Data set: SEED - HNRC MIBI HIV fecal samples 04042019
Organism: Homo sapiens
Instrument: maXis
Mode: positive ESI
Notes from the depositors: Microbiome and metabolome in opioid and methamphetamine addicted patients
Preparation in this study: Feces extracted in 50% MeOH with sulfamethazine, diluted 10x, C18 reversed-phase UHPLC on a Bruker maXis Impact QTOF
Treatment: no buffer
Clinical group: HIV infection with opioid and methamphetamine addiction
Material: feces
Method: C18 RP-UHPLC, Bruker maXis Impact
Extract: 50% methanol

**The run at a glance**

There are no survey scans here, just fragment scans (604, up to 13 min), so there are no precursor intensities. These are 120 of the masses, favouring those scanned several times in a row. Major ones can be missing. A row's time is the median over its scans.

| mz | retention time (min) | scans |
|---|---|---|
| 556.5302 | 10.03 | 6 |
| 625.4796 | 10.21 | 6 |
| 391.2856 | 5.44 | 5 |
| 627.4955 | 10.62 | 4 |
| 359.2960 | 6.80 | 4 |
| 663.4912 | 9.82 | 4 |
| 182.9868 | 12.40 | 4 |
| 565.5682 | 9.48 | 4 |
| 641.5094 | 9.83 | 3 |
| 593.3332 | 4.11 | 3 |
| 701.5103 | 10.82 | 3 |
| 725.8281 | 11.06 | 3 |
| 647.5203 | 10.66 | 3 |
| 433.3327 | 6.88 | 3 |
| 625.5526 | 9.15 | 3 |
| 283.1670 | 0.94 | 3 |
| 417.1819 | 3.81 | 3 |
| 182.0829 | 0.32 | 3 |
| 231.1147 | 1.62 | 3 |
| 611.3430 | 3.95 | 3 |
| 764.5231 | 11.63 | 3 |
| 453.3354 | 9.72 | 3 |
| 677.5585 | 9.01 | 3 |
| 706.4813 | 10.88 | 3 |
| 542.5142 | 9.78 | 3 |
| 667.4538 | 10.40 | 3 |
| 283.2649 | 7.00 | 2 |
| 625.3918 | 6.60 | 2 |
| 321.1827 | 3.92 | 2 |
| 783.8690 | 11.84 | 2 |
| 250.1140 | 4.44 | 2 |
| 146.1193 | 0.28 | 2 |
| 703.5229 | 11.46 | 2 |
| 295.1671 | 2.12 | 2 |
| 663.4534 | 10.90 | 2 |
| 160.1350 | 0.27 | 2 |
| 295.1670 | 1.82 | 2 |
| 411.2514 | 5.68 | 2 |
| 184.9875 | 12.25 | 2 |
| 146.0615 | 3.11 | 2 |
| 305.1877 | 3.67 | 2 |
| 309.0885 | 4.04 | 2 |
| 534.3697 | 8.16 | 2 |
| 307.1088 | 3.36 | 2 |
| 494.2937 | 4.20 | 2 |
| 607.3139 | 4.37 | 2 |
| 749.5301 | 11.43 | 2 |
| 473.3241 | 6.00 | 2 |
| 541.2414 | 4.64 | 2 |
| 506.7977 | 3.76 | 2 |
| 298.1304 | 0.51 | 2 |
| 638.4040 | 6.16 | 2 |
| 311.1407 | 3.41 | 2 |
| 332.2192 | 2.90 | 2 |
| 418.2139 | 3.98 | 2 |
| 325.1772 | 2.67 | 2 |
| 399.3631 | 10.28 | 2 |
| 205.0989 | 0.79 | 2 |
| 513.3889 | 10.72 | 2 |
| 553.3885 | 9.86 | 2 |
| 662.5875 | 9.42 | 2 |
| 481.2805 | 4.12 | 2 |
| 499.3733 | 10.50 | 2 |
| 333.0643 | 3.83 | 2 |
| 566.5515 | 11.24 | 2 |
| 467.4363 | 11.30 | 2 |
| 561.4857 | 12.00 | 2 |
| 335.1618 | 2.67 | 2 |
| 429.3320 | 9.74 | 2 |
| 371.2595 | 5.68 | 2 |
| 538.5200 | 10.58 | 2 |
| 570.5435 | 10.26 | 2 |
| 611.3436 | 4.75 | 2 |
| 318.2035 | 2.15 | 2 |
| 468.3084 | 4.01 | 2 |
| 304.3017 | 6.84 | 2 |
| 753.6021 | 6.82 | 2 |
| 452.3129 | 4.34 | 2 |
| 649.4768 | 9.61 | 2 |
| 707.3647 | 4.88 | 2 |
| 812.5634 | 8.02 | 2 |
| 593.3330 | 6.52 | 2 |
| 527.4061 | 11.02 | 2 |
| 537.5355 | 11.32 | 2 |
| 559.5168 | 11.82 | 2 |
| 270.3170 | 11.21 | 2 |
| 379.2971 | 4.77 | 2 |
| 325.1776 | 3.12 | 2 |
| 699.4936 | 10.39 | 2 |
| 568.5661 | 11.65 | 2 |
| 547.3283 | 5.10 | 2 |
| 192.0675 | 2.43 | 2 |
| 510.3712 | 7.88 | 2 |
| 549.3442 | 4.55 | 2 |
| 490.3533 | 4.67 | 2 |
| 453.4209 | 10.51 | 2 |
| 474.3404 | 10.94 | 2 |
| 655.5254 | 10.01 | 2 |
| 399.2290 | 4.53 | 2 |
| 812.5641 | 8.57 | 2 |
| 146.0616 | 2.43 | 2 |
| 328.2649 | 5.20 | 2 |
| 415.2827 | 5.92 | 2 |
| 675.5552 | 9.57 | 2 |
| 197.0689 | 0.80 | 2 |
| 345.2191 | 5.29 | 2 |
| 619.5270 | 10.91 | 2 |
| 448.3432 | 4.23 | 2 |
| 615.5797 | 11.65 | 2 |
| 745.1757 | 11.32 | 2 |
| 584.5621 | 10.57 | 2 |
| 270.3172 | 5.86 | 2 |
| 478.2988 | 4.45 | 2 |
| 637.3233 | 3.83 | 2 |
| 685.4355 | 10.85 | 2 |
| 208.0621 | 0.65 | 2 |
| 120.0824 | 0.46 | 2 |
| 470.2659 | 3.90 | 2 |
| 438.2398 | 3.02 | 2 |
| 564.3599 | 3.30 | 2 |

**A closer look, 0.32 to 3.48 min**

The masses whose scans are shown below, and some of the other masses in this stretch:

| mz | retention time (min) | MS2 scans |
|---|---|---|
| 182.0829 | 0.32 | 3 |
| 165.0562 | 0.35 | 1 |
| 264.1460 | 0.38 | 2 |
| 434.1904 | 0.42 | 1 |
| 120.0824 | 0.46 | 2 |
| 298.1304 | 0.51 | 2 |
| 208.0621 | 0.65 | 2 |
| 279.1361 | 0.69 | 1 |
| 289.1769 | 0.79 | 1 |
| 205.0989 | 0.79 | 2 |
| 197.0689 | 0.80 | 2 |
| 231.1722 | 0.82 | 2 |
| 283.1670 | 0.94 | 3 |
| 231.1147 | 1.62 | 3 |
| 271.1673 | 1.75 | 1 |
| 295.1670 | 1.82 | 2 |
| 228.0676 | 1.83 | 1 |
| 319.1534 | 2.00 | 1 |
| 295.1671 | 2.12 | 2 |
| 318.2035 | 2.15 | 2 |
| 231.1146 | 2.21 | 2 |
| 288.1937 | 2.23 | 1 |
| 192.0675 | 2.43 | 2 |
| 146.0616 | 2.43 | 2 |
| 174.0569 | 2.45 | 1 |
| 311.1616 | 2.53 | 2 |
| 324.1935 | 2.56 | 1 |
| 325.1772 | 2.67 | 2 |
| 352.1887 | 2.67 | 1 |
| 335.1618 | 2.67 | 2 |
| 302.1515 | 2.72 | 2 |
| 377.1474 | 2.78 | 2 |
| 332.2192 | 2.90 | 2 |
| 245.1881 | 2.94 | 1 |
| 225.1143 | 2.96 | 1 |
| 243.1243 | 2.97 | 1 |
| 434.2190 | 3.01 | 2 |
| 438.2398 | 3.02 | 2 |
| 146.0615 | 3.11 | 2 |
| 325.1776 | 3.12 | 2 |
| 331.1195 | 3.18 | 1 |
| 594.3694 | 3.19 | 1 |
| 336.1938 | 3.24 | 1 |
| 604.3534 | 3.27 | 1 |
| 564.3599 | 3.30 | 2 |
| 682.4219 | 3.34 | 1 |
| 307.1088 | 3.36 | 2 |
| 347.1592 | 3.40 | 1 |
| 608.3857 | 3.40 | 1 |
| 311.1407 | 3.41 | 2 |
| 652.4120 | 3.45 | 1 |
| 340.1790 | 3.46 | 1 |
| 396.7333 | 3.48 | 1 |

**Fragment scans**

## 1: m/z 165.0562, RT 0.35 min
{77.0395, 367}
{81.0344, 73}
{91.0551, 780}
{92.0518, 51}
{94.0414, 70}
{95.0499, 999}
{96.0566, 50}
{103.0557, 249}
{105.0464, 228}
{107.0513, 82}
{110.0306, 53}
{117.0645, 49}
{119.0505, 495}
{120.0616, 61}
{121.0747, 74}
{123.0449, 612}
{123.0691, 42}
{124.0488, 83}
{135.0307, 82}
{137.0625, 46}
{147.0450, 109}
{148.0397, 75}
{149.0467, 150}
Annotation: Peaks explained: 123.0449 C7H7O2+, 119.0505 C8H7O+, 95.0499 C6H7O+, 91.0551 C7H7+. The ion is C9H9O3+.

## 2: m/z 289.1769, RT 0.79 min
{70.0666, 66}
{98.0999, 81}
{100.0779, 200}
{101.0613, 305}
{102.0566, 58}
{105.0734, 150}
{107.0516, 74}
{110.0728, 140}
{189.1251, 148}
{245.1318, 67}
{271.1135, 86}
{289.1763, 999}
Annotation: Best ion formula, uncertain: C13H25N2O5+. This scan alone may not settle the call.

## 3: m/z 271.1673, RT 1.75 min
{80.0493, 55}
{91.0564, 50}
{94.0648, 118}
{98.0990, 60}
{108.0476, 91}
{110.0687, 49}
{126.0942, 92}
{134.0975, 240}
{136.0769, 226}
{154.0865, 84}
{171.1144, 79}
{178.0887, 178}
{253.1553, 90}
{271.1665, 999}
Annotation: Fragments: 253.1553 C13H21N2O3+, 178.0887 C10H12NO2+, 154.0865 C8H12NO2+, 136.0769 C8H10NO+, 134.0975 C9H12N+, 94.0648 C6H8N+. Best ion formula, uncertain: C13H23N2O4+.

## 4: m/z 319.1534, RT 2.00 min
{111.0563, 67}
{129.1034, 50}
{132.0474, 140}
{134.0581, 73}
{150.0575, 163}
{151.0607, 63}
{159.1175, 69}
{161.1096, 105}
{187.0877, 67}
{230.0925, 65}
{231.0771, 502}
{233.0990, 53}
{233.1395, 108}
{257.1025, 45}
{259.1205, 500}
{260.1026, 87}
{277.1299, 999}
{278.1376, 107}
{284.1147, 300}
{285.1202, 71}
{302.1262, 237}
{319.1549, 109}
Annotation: Best ion formula, uncertain: C14H19N6O3+. This scan alone may not settle the call.

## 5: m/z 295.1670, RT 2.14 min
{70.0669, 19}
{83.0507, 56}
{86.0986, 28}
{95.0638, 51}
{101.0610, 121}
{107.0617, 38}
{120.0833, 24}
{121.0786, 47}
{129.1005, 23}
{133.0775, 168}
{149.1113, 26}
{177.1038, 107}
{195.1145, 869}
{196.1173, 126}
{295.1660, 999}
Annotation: The ion is C15H23N2O4+.

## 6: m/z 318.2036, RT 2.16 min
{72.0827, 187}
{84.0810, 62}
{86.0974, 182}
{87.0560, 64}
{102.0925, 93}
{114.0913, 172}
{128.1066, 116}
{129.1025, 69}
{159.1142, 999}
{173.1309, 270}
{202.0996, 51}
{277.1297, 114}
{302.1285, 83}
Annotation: Fragments: 173.1309 C8H17N2O2+, 159.1142 C7H15N2O2+, 86.0974 C5H12N+, 72.0827 C4H10N+. C14H28N3O5+; most likely C14H27N3O5 as [M+H]+. No structure assigned. Likely class: Carboxylic acids and derivatives.
Candidates for C14H27N3O5 [M+H]+, with the chance of each:
  Ser-Val-Leu, CC(C)CC(NC(=O)C(NC(=O)C(N)CO)C(C)C)C(=O)O 14%
  Ser-Val-Ile, CCC(C)C(NC(=O)C(NC(=O)C(N)CO)C(C)C)C(=O)O 7%
  something else 79%

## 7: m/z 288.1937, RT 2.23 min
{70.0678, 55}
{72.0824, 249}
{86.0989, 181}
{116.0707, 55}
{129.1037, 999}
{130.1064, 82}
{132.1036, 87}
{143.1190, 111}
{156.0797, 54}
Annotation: Peaks explained: 143.1190 C7H15N2O+, 129.1037 C6H13N2O+, 72.0824 C4H10N+. C13H26N3O4+; most likely C13H25N3O4 as [M+H]+. No structure assigned. Likely class: Carboxylic acids and derivatives.
Candidates for C13H25N3O4 [M+H]+, with the chance of each:
  Gly-Val-Leu, CC(C)CC(NC(=O)C(NC(=O)CN)C(C)C)C(=O)O 32%
  Gly-Val-Ile, CCC(C)C(NC(=O)C(NC(=O)CN)C(C)C)C(=O)O 7%
  something else 61%

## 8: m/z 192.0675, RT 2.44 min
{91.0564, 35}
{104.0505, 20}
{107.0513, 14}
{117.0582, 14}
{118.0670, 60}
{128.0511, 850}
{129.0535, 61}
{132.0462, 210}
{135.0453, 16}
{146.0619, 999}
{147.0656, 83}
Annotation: Neutral losses: CH2O2 (formic acid (or H2O + CO)) to 146.0619, C2H4O2 (acetic acid) to 132.0462. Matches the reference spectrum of (2-oxo-2,3-dihydro-1H-indol-3-yl)acetic acid. Formula C10H9NO3, ion [M+H]+, structure O=C(O)CC1C(O)=Nc2ccccc21. Alternative with the same formula: 2-oxo-1,2,3,4-tetrahydroquinoline-4-carboxylic acid (O=C1CC(C(=O)O)c2ccccc2N1). Class: Organoheterocyclic compounds / Indoles and derivatives.

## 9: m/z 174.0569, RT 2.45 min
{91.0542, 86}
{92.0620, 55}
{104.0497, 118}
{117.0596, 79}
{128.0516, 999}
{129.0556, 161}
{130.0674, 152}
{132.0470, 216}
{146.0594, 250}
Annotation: Appears at about the same time as scan 8, and the two masses fit one molecule, C10H9NO3, as [M+H]+ there and [M+H-H2O]+ here. The ion is then C10H8NO2+.

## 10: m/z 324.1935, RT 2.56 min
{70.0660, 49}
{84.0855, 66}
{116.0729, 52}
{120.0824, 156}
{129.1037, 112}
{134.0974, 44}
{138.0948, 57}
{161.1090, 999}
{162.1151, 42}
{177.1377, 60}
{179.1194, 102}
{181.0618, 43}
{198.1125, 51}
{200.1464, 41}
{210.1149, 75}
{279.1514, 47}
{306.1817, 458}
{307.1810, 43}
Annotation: Fragments: 306.1817 C16H24N3O3+, 161.1090 C10H13N2+, 129.1037 C6H13N2O+, 120.0824 C8H10N+. Formula only (level 4): C16H25N3O4, [M+H]+.

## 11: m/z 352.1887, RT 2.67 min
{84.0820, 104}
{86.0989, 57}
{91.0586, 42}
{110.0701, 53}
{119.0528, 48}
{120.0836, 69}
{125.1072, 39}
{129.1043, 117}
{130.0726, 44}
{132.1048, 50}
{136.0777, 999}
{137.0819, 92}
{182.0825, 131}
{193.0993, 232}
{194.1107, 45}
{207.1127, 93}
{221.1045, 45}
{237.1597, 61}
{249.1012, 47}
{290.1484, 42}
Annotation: Assigned product ions: 193.0993 C10H13N2O2+, 182.0825 C9H12NO3+, 136.0777 C8H10NO+, 129.1043 C6H13N2O+, 84.0820 C5H10N+. C17H26N3O5+; most likely C17H25N3O5 as [M+H]+. No structure assigned.
Candidates for C17H25N3O5 [M+H]+, with the chance of each:
  Gly-Tyr-Leu, CC(C)CC(NC(=O)C(Cc1ccc(O)cc1)NC(=O)CN)C(=O)O 7%
  Gly-Leu-Tyr, CC(C)CC(NC(=O)CN)C(=O)NC(Cc1ccc(O)cc1)C(=O)O 4%
  something else 89%

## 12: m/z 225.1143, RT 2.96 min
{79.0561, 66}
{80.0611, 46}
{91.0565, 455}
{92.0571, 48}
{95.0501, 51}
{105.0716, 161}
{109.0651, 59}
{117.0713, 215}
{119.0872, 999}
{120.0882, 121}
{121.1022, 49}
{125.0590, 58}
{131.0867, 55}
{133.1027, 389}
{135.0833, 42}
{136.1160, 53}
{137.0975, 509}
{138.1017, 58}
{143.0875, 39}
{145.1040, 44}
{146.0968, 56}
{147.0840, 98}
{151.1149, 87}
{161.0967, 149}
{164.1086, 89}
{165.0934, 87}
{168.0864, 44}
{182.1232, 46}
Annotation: Assigned ions: 137.0975 C9H13O+, 119.0872 C9H11+, 91.0565 C7H7+. The ion is C12H17O4+.

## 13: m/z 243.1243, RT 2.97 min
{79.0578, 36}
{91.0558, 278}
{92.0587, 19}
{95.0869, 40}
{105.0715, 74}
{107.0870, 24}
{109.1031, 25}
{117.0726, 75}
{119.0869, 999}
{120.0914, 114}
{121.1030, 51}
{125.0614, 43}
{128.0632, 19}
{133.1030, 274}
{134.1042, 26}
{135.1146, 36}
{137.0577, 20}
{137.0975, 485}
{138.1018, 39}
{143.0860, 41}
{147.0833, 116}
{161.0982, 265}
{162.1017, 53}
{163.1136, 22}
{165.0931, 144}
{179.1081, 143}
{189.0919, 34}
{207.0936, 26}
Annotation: Assigned product ions: 137.0975 C9H13O+, 133.1030 C10H13+, 119.0869 C9H11+, 91.0558 C7H7+. C12H19O5+; most likely C12H18O5 as [M+H]+. No structure assigned.

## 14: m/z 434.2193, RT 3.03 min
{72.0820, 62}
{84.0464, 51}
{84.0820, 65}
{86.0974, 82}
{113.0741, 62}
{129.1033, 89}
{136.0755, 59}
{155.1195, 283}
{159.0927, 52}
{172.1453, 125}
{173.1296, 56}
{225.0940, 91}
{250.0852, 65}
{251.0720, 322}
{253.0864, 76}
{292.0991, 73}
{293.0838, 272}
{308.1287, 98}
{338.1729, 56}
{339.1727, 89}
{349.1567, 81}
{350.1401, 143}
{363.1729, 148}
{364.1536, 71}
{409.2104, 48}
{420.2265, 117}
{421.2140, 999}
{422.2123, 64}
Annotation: By mass alone: 86.0974 C5H12N+, 84.0820 C5H10N+, 84.0464 C4H6NO+, 72.0820 C4H10N+.

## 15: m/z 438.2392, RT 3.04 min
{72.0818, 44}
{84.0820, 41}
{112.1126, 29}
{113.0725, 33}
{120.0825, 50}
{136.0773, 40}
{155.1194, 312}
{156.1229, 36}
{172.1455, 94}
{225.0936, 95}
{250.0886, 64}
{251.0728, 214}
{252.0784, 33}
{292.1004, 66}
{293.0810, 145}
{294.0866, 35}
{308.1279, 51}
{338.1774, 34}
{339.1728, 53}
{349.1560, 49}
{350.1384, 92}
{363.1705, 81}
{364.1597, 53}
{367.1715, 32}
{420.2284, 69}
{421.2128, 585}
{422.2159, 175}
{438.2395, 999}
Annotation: The precursor loses H3N (ammonia) to 421.2128. C25H31N3O4, [M+H]+: Lunarine or an isomer (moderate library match). O1c2ccc3cc2C2(C=CC(=O)NCCCCNCCCNC(=O)C=C3)CCC(=O)CC12. Class: Coumarans.

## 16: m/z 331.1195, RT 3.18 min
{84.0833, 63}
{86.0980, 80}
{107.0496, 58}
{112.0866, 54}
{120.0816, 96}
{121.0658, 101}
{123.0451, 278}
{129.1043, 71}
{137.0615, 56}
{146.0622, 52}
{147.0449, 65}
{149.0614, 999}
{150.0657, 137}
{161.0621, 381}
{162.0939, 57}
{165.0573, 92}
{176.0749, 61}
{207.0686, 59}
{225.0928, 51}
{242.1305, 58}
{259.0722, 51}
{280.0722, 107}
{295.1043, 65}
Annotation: Fragment formulas: 161.0621 C10H9O2+, 149.0614 C9H9O2+, 123.0451 C7H7O2+, 121.0658 C8H9O+. C18H19O6+; most likely C18H18O6 as [M+H]+. No structure assigned. Likely class: Furanoid lignans.
Candidates for C18H18O6 [M+H]+, with the chance of each:
  3,4-bis[(3,4-dihydroxyphenyl)methyl]oxolan-2-one, O=C1OCC(Cc2ccc(O)c(O)c2)C1Cc1ccc(O)c(O)c1 13%
  O=C1OCC(Cc2cc(O)cc(O)c2)C1Cc1cc(O)cc(O)c1 (in silico) 6%
  something else 81%

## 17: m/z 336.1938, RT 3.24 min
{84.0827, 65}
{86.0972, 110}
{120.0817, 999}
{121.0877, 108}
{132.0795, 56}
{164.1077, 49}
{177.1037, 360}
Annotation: Fragments: 177.1037 C10H13N2O+, 120.0817 C8H10N+, 86.0972 C5H12N+. C17H26N3O4+; most likely C17H25N3O4 as [M+H]+. No structure assigned.
Candidates for C17H25N3O4 [M+H]+, with the chance of each:
  Gly-Phe-Leu, CC(C)CC(NC(=O)C(Cc1ccccc1)NC(=O)CN)C(=O)O 20%
  Gly-Phe-Ile, CCC(C)C(NC(=O)C(Cc1ccccc1)NC(=O)CN)C(=O)O 6%
  Phe-Gly-Leu, CC(C)CC(NC(=O)CNC(=O)C(N)Cc1ccccc1)C(=O)O 3%
  something else 71%

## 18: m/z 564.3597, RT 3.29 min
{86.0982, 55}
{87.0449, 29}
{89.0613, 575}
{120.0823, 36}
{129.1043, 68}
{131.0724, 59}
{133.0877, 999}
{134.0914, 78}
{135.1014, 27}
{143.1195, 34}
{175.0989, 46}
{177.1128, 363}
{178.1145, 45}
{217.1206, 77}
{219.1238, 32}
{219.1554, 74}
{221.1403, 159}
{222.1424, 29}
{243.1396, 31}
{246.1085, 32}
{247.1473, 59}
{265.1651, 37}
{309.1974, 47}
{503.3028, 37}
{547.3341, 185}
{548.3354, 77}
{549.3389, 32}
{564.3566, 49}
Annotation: Assigned ions: 177.1128 C8H17O4+, 133.0877 C6H13O3+, 89.0613 C4H9O2+. The ion is C24H54NO13+. Likely class: Organooxygen compounds.

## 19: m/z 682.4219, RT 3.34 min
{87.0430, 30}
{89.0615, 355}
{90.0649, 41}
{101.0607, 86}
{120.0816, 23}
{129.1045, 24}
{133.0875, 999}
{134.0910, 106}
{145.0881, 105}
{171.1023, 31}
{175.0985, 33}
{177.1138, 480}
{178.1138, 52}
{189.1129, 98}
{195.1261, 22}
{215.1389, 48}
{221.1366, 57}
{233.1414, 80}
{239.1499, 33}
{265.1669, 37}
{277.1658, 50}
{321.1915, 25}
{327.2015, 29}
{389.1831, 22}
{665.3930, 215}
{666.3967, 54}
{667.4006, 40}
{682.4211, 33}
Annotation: Fragment formulas: 177.1138 C8H17O4+, 133.0875 C6H13O3+. Best ion formula, uncertain: C29H64NO16+.

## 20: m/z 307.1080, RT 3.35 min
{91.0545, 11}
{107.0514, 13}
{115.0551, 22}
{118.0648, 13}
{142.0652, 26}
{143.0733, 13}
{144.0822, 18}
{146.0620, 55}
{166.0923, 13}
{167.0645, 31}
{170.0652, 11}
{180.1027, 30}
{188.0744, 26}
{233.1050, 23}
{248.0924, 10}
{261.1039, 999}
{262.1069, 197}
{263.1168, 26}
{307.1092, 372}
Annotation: Assigned ions: 261.1039 C17H13N2O+, 146.0620 C9H8NO+. C18H15N2O3+; most likely C18H14N2O3 as [M+H]+. No structure assigned.

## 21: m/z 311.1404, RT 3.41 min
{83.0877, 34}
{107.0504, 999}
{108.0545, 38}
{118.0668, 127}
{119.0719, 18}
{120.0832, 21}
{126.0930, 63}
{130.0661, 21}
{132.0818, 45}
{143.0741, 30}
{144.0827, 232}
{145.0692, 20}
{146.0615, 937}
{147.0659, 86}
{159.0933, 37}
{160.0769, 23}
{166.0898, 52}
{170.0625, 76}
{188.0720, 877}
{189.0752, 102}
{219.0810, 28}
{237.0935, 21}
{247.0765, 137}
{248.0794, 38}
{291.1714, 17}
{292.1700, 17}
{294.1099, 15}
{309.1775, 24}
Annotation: C18H19N2O3+; most likely C18H18N2O3 as [M+H]+. No structure assigned.

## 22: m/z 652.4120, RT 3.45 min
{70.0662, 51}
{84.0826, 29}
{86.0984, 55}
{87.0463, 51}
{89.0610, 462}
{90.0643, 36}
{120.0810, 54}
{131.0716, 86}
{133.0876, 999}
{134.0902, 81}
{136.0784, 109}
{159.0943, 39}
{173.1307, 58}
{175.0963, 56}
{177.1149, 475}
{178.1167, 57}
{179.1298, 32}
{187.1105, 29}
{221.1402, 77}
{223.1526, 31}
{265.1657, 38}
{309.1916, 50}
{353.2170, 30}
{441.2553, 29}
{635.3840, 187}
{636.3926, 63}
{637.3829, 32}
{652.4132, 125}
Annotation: The ion is C28H62NO15+. Likely class: Organooxygen compounds.

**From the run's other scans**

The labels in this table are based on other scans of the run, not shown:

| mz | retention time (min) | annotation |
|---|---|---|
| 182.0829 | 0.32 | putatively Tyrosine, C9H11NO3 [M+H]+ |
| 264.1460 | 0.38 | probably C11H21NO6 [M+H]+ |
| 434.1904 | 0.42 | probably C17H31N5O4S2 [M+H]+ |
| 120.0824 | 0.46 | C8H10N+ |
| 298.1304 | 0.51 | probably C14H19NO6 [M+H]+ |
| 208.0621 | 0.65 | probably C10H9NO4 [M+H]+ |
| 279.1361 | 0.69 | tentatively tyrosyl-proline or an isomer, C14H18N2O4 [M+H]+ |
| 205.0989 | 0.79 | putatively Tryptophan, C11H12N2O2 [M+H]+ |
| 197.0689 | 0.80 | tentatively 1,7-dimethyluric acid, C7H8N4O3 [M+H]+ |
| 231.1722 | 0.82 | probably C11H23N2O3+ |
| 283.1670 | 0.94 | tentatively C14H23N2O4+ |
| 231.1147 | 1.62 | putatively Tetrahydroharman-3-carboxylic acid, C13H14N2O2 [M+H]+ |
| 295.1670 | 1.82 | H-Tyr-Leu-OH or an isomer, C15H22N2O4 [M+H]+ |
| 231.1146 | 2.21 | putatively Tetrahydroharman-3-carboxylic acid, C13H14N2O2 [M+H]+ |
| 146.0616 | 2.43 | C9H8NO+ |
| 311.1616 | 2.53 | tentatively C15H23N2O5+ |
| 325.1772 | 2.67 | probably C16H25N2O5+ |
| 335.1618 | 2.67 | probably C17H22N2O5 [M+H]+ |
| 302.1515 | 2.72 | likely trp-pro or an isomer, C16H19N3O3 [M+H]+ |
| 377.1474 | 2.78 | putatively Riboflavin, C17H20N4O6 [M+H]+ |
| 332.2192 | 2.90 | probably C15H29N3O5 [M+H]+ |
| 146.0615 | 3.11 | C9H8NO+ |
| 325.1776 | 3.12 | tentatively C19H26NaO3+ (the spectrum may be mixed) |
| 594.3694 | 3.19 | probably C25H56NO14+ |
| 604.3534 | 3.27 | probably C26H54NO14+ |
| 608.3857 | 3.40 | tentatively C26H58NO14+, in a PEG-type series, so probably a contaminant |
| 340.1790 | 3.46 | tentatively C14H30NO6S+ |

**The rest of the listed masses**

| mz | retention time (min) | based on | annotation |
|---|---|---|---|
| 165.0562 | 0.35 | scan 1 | C9H9O3+ |
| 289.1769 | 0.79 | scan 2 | tentatively C13H25N2O5+ |
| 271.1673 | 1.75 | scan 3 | tentatively C13H23N2O4+ |
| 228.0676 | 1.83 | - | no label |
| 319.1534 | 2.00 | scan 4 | tentatively C14H19N6O3+ |
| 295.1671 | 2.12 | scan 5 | C15H23N2O4+ |
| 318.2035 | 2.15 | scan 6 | probably C14H27N3O5 [M+H]+ |
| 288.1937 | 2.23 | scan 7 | probably C13H25N3O4 [M+H]+ |
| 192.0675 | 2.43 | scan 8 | putatively (2-oxo-2,3-dihydro-1H-indol-3-yl)acetic acid or an isomer, C10H9NO3 [M+H]+ |
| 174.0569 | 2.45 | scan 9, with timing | probably [M+H-H2O]+ of the molecule that gives 192.0675 (putatively (2-oxo-2,3-dihydro-1H-indol-3-yl)acetic acid or an isomer) |
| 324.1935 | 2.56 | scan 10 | probably C16H25N3O4 [M+H]+ |
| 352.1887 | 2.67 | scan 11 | probably C17H25N3O5 [M+H]+ |
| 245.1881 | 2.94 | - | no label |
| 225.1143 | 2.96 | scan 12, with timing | probably [M+H-H2O]+ of the molecule that gives 243.1243 (C12H18O5) |
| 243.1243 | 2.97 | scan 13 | probably C12H18O5 [M+H]+ |
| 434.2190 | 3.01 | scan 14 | no label |
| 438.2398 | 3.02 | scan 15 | tentatively Lunarine or an isomer, C25H31N3O4 [M+H]+ |
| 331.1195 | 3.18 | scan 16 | probably C18H18O6 [M+H]+ |
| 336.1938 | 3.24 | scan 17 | probably C17H25N3O4 [M+H]+ |
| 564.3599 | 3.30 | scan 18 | C24H54NO13+, in a PEG-type series, so probably a contaminant |
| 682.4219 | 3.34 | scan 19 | tentatively C29H64NO16+ |
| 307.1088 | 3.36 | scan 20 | probably C18H14N2O3 [M+H]+ |
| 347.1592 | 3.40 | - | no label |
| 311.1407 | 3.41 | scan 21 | probably C18H18N2O3 [M+H]+ |
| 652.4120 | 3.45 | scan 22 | C28H62NO15+, in a PEG-type series, so probably a contaminant |
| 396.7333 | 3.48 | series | probably a PEG-type polymer or detergent, one of a series 44.026 Da apart in neutral mass |

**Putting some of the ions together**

- At 2.43 min, 2 masses probably come from one molecule, putatively (2-oxo-2,3-dihydro-1H-indol-3-yl)acetic acid or an isomer (C10H9NO3): 192.0675 [M+H]+ and 174.0569 [M+H-H2O]+.
- At 2.97 min, 2 masses probably come from one molecule, C12H18O5: 243.1243 [M+H]+ and 225.1143 [M+H-H2O]+.